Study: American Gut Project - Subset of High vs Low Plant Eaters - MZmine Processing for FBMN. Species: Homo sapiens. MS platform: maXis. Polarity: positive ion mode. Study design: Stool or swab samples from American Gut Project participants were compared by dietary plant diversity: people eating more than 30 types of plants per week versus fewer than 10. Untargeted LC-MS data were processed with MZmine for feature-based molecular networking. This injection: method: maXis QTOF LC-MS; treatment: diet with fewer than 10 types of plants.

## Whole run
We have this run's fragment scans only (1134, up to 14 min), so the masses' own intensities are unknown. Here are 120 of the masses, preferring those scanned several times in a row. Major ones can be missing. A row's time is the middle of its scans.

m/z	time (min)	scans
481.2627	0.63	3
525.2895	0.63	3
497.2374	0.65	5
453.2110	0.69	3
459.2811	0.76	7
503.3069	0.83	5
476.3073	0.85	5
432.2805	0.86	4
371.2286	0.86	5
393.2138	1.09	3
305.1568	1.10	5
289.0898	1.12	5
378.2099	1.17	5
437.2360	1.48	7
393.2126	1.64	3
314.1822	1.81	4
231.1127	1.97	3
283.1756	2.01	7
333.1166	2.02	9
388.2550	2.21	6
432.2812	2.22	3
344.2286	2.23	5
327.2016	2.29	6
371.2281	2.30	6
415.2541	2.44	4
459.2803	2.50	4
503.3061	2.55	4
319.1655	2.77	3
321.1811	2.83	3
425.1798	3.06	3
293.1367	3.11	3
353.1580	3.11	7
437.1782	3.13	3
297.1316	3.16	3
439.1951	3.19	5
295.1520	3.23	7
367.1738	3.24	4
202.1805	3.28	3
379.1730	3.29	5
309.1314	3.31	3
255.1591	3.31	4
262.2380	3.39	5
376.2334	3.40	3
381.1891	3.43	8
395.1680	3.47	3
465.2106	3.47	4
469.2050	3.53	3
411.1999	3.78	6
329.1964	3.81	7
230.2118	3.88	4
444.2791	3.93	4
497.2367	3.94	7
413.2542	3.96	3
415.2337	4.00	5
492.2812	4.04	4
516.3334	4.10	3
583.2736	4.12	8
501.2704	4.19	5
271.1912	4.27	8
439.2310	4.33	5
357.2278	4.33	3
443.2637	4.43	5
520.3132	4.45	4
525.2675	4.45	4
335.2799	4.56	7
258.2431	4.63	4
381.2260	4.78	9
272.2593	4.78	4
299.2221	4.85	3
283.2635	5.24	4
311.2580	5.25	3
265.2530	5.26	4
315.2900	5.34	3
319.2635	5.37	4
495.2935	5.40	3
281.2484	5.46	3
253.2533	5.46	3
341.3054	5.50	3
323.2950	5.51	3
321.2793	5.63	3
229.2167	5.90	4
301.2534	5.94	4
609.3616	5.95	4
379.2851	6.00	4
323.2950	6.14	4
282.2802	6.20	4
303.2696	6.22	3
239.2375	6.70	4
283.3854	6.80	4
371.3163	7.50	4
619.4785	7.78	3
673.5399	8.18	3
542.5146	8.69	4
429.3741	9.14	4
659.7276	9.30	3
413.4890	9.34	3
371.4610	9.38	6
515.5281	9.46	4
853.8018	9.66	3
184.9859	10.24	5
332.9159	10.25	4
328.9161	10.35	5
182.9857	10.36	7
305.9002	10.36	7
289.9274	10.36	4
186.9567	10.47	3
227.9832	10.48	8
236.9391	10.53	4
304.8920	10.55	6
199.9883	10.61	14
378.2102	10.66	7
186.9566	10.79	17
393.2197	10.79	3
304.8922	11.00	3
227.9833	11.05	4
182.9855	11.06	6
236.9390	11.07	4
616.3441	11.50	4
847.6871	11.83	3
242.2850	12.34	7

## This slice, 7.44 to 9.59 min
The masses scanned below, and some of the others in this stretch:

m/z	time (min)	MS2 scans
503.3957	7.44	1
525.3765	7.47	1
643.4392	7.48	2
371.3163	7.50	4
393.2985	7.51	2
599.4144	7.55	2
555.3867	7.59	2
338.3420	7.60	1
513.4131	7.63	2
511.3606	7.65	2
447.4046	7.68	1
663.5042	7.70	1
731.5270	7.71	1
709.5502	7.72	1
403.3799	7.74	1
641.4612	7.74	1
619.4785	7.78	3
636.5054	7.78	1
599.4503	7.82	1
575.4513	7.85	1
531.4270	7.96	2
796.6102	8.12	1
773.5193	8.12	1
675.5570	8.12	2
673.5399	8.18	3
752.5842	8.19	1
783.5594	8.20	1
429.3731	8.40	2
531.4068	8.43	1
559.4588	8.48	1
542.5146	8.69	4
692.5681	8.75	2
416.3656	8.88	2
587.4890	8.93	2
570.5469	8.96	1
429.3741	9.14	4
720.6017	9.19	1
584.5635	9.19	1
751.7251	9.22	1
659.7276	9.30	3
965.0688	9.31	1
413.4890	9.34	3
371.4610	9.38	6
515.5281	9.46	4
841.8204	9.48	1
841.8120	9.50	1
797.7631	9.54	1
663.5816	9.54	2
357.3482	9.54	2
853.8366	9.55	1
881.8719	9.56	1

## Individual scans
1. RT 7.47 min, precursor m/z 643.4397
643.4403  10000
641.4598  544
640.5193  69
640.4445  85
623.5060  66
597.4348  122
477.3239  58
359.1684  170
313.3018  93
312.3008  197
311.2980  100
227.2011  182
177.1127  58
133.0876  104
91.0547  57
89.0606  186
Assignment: Precursor loses CH2O2 to 597.4348. Small ions: 91.0547 C7H7+.

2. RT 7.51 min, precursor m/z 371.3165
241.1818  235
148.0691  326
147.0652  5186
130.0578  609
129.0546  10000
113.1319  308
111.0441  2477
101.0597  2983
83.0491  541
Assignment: Tentative: Di(2-ethylhexyl) adipate (C22H42O4, [M+H]+), CCCCC(CC)COC(=O)CCCCC(=O)OCC(CC)CCCC, or a close isomer. Belongs to Fatty Acyls.

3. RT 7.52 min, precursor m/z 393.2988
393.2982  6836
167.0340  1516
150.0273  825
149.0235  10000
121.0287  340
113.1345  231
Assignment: Appears at about the same time as scan 2, and the two masses fit one molecule, C22H42O4, as [M+H]+ there and [M+Na]+ here. The ion is then C22H42NaO4+.

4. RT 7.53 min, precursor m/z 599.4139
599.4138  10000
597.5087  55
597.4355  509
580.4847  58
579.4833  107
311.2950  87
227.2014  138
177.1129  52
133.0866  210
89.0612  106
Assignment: Best ion formula, uncertain: C31H60NaO9+. This ion alone may not settle the call.

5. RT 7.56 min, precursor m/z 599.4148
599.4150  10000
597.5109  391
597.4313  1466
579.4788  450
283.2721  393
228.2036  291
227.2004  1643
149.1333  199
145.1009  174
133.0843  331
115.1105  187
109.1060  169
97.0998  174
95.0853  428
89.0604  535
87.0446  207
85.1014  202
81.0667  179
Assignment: Best ion formula, uncertain: C33H59O9+.

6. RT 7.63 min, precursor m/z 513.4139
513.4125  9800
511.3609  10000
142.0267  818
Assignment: Best ion formula, uncertain: C28H58NaO6+. This ion alone may not settle the call.

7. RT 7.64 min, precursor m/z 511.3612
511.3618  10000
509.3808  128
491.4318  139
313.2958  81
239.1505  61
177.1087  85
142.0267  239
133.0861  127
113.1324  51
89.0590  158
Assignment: Small ions: 133.0861 C6H13O3+, 113.1324 C8H17+, 89.0590 C4H9O2+. Possible markers: 133.0861 (polyethylene glycol unit), 89.0590 (polyethylene glycol unit).

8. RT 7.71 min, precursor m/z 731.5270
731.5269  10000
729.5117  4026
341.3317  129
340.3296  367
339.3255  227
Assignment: Best ion formula, uncertain: C38H76NaO11+.

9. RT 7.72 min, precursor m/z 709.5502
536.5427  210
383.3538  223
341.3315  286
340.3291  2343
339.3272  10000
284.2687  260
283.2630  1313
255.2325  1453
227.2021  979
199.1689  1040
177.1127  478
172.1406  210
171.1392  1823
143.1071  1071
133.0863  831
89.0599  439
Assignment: Small ions: 143.1071 C8H15O2+, 133.0863 C6H13O3+.

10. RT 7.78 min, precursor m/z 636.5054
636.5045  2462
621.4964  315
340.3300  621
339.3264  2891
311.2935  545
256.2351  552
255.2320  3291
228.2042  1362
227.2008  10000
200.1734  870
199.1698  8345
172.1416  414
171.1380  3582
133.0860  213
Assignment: [M+NH4]+ of C34H66O9; probably CCCCCCCCCCCC(=O)OCCOCCOCCOCCOCCOCCOC(=O)CCCCCCCCC or a near isomer. (p = 0.72)

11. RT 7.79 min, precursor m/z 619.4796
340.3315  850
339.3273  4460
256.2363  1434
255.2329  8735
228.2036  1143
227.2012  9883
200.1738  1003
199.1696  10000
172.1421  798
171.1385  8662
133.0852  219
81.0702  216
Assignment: Elutes with scan 10, and together they fit one molecule, C34H66O9, as [M+NH4]+ there and [M+H]+ here. That would make the ion C34H67O9+.

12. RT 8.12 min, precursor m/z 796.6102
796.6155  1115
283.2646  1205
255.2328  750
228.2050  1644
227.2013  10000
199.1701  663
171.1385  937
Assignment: Likely formula C42H82O12 ([M+NH4]+, ion C42H86NO12+). (p = 0.91)

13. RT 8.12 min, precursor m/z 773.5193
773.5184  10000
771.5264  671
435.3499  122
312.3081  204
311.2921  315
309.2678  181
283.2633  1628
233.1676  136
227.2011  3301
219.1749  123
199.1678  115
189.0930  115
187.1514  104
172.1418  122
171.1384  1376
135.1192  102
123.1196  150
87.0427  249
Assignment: Likely formula C40H78O11 ([M+K]+, ion C40H78KO11+). This ion alone may not settle the call. (p = 0.78)

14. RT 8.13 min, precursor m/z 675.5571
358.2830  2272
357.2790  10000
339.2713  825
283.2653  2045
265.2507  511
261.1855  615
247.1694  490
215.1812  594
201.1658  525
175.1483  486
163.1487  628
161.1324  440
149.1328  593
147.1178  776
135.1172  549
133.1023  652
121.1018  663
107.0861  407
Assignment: Likely formula C42H74O6 ([M+H]+, ion C42H75O6+). (p = 0.88). Likely class: Steroids and steroid derivatives.
Structure candidates for C42H74O6 [M+H]+, most likely first:
- CCCCCCC(O)CCCCCCCCCCC(=O)OC1CCC2(C)C(CCC3C2CC(O)C2(C)C(C(C)CCC(=O)O)CCC32)C1 (in silico) (0.08)
- CCCCCCC(O)CCCCCCCCCCC(=O)OC1CCC2(C)C(C1)CC(O)C1C2CCC2(C)C(C(C)CCC(=O)O)CCC12 (in silico) (0.06)
- other (0.86)

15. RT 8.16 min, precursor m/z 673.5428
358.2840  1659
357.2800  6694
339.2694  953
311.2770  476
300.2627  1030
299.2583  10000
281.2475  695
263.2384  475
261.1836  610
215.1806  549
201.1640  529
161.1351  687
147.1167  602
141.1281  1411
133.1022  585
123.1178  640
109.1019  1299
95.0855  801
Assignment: [M+H]+ of C42H72O6; a weak lead is CCCCCCCCC=CCCCCCCCC(=O)OC1CCC2(C)C(C1)CC(O)C1C2CC(O)C2(C)C(C(C)CCC(=O)O)CCC12 or something close to it. (p = 0.59)

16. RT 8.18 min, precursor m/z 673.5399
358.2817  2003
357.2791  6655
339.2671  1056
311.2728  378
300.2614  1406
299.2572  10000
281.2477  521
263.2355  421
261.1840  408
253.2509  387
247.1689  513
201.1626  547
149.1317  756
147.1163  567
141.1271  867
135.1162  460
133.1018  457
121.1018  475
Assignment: [M+H]+ of C42H72O6; a weak lead is CCCCCCCCC=CCCCCCCCC(=O)OC1CCC2(C)C(C1)CC(O)C1C2CC(O)C2(C)C(C(C)CCC(=O)O)CCC12 or something close to it. (p = 0.59)

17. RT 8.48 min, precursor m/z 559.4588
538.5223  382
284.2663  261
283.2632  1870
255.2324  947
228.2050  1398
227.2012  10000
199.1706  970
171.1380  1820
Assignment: Best ion formula, uncertain: C32H63O7+. (p = 0.51).
Structure candidates for C32H62O7 [M+H]+, most likely first:
- CCCCCCCCCCCC(=O)OCCOCCOCCOCCOC(=O)CCCCCCCCCCC (0.43)
- other (0.57)

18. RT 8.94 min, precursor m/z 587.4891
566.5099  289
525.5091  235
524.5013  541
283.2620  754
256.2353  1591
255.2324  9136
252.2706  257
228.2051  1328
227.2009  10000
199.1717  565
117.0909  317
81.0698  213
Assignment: Likely formula C34H66O7 ([M+H]+, ion C34H67O7+). (p = 0.89).
Structure candidates for C34H66O7 [M+H]+, most likely first:
- CCCCCCCCCCCCCC(=O)OCCOCCOCCOCCOC(=O)CCCCCCCCCCC (in silico) (0.21)
- other (0.79)

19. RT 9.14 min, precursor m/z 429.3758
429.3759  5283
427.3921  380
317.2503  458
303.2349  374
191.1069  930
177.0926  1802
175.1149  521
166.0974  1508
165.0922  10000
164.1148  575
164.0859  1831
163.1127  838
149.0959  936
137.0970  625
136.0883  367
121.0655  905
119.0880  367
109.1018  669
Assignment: Small ions: 121.0655 C8H9O+, 109.1018 C8H13+.

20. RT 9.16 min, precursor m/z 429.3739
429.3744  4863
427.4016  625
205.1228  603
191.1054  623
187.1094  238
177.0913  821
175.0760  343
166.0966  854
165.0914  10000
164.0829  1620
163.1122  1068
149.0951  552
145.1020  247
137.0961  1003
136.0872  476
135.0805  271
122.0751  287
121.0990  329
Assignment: Likely formula C29H48O2 ([M+H]+, ion C29H49O2+). (p = 0.73) Likely class: Prenol lipids.

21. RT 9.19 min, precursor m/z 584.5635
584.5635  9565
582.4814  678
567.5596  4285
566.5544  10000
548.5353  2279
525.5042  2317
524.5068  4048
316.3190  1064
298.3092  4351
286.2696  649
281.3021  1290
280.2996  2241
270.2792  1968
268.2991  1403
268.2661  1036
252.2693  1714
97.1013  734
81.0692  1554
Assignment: Ion formula C36H74NO4+; adduct and structure open.

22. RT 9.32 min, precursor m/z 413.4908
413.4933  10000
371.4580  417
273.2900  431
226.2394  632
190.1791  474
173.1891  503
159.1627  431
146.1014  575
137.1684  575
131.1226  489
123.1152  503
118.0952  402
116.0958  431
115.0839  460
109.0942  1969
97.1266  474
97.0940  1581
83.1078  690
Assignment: Small ions: 173.1891 C11H25O+.

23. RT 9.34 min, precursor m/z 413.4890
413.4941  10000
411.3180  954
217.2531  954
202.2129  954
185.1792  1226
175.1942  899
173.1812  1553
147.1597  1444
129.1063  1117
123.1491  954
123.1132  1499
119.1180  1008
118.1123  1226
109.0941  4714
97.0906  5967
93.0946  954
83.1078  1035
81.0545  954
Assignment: Small ions: 147.1597 C6H19N4+, 119.1180 C5H15N2O+.

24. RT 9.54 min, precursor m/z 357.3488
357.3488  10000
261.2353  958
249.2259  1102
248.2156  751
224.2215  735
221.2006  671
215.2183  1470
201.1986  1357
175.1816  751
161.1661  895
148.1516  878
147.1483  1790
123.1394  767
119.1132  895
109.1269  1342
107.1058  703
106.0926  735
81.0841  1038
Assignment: Small ions: 147.1483 C7H19N2O+.

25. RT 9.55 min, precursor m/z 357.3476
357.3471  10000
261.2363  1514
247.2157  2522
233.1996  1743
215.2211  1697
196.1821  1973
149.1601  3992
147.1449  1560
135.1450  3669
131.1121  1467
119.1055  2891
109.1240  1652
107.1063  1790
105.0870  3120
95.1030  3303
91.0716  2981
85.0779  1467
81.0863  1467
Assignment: Small ions: 119.1055 C6H15O2+.

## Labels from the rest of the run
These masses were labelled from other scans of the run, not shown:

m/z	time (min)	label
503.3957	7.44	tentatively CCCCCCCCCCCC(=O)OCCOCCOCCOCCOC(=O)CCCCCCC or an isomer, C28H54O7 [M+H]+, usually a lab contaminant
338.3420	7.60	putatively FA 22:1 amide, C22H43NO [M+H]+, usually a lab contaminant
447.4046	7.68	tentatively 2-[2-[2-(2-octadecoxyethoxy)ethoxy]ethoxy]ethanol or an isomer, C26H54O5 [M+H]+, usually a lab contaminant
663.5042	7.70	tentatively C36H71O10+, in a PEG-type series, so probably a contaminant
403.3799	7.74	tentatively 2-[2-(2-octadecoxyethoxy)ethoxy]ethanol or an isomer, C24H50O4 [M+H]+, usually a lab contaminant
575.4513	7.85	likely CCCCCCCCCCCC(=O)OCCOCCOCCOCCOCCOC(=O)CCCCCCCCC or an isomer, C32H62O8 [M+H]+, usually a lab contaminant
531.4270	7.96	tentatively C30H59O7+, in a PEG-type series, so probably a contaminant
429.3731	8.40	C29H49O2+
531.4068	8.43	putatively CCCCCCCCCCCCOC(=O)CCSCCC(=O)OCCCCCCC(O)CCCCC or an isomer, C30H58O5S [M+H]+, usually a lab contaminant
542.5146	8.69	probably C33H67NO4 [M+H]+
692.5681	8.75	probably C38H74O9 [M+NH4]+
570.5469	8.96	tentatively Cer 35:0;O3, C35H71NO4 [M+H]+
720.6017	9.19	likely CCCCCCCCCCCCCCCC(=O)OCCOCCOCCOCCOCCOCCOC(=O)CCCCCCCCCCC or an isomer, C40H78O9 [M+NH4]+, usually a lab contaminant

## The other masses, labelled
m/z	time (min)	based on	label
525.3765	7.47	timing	probably [M+Na]+ of the molecule that gives 503.3957 (tentatively CCCCCCCCCCCC(=O)OCCOCCOCCOCCOC(=O)CCCCCCC or an isomer), usually a lab contaminant
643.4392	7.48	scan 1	unknown
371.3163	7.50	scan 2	tentatively Di(2-ethylhexyl) adipate or an isomer, C22H42O4 [M+H]+, usually a lab contaminant
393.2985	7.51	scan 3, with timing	probably [M+Na]+ of the molecule that gives 371.3163 (tentatively Di(2-ethylhexyl) adipate or an isomer), usually a lab contaminant
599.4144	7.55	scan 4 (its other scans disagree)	tentatively C31H60NaO9+
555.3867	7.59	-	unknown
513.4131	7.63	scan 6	tentatively C28H58NaO6+
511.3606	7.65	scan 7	unknown
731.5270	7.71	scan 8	tentatively C38H76NaO11+
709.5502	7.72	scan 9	unknown
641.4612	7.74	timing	probably [M+Na]+ of the molecule that gives 636.5054 (C34H66O9), usually a lab contaminant
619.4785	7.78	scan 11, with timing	probably [M+H]+ of the molecule that gives 636.5054 (C34H66O9), usually a lab contaminant
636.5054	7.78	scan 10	likely CCCCCCCCCCCC(=O)OCCOCCOCCOCCOCCOCCOC(=O)CCCCCCCCC or an isomer, C34H66O9 [M+NH4]+, usually a lab contaminant
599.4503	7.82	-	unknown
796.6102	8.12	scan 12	probably C42H82O12 [M+NH4]+
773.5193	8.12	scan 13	probably C40H78O11 [M+K]+
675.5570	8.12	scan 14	probably C42H74O6 [M+H]+
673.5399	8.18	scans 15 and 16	tentatively CCCCCCCCC=CCCCCCCCC(=O)OC1CCC2(C)C(C1)CC(O)C1C2CC(O)C2(C)C(C(C)CCC(=O)O)CCC12 or an isomer, C42H72O6 [M+H]+
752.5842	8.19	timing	probably [M+NH4]+ of the molecule that gives 773.5193 (C40H78O11)
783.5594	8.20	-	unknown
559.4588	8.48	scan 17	tentatively C32H63O7+
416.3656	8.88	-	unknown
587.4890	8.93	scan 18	probably C34H66O7 [M+H]+
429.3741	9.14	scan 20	probably C29H48O2 [M+H]+
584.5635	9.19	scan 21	probably C36H74NO4+
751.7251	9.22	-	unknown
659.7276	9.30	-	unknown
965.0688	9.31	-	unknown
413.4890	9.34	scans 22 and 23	unknown
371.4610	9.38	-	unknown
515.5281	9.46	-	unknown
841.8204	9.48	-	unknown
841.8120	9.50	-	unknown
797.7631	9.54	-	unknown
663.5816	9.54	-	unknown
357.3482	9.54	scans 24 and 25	unknown
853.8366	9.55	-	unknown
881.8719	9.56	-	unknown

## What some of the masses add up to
- At 7.44 min, 2 masses probably come from one molecule, tentatively CCCCCCCCCCCC(=O)OCCOCCOCCOCCOC(=O)CCCCCCC or an isomer (C28H54O7), usually a lab contaminant: 503.3957 [M+H]+ and 525.3765 [M+Na]+.
- At 7.50 min, 2 masses probably come from one molecule, tentatively Di(2-ethylhexyl) adipate or an isomer (C22H42O4), usually a lab contaminant: 371.3163 [M+H]+ and 393.2985 [M+Na]+.
- At 7.78 min, 3 masses probably come from one molecule, likely CCCCCCCCCCCC(=O)OCCOCCOCCOCCOCCOCCOC(=O)CCCCCCCCC or an isomer (C34H66O9), usually a lab contaminant: 636.5054 [M+NH4]+, 619.4785 [M+H]+ and 641.4612 [M+Na]+.
- At 8.12 min, 2 masses probably come from one molecule, C40H78O11: 773.5193 [M+K]+ and 752.5842 [M+NH4]+.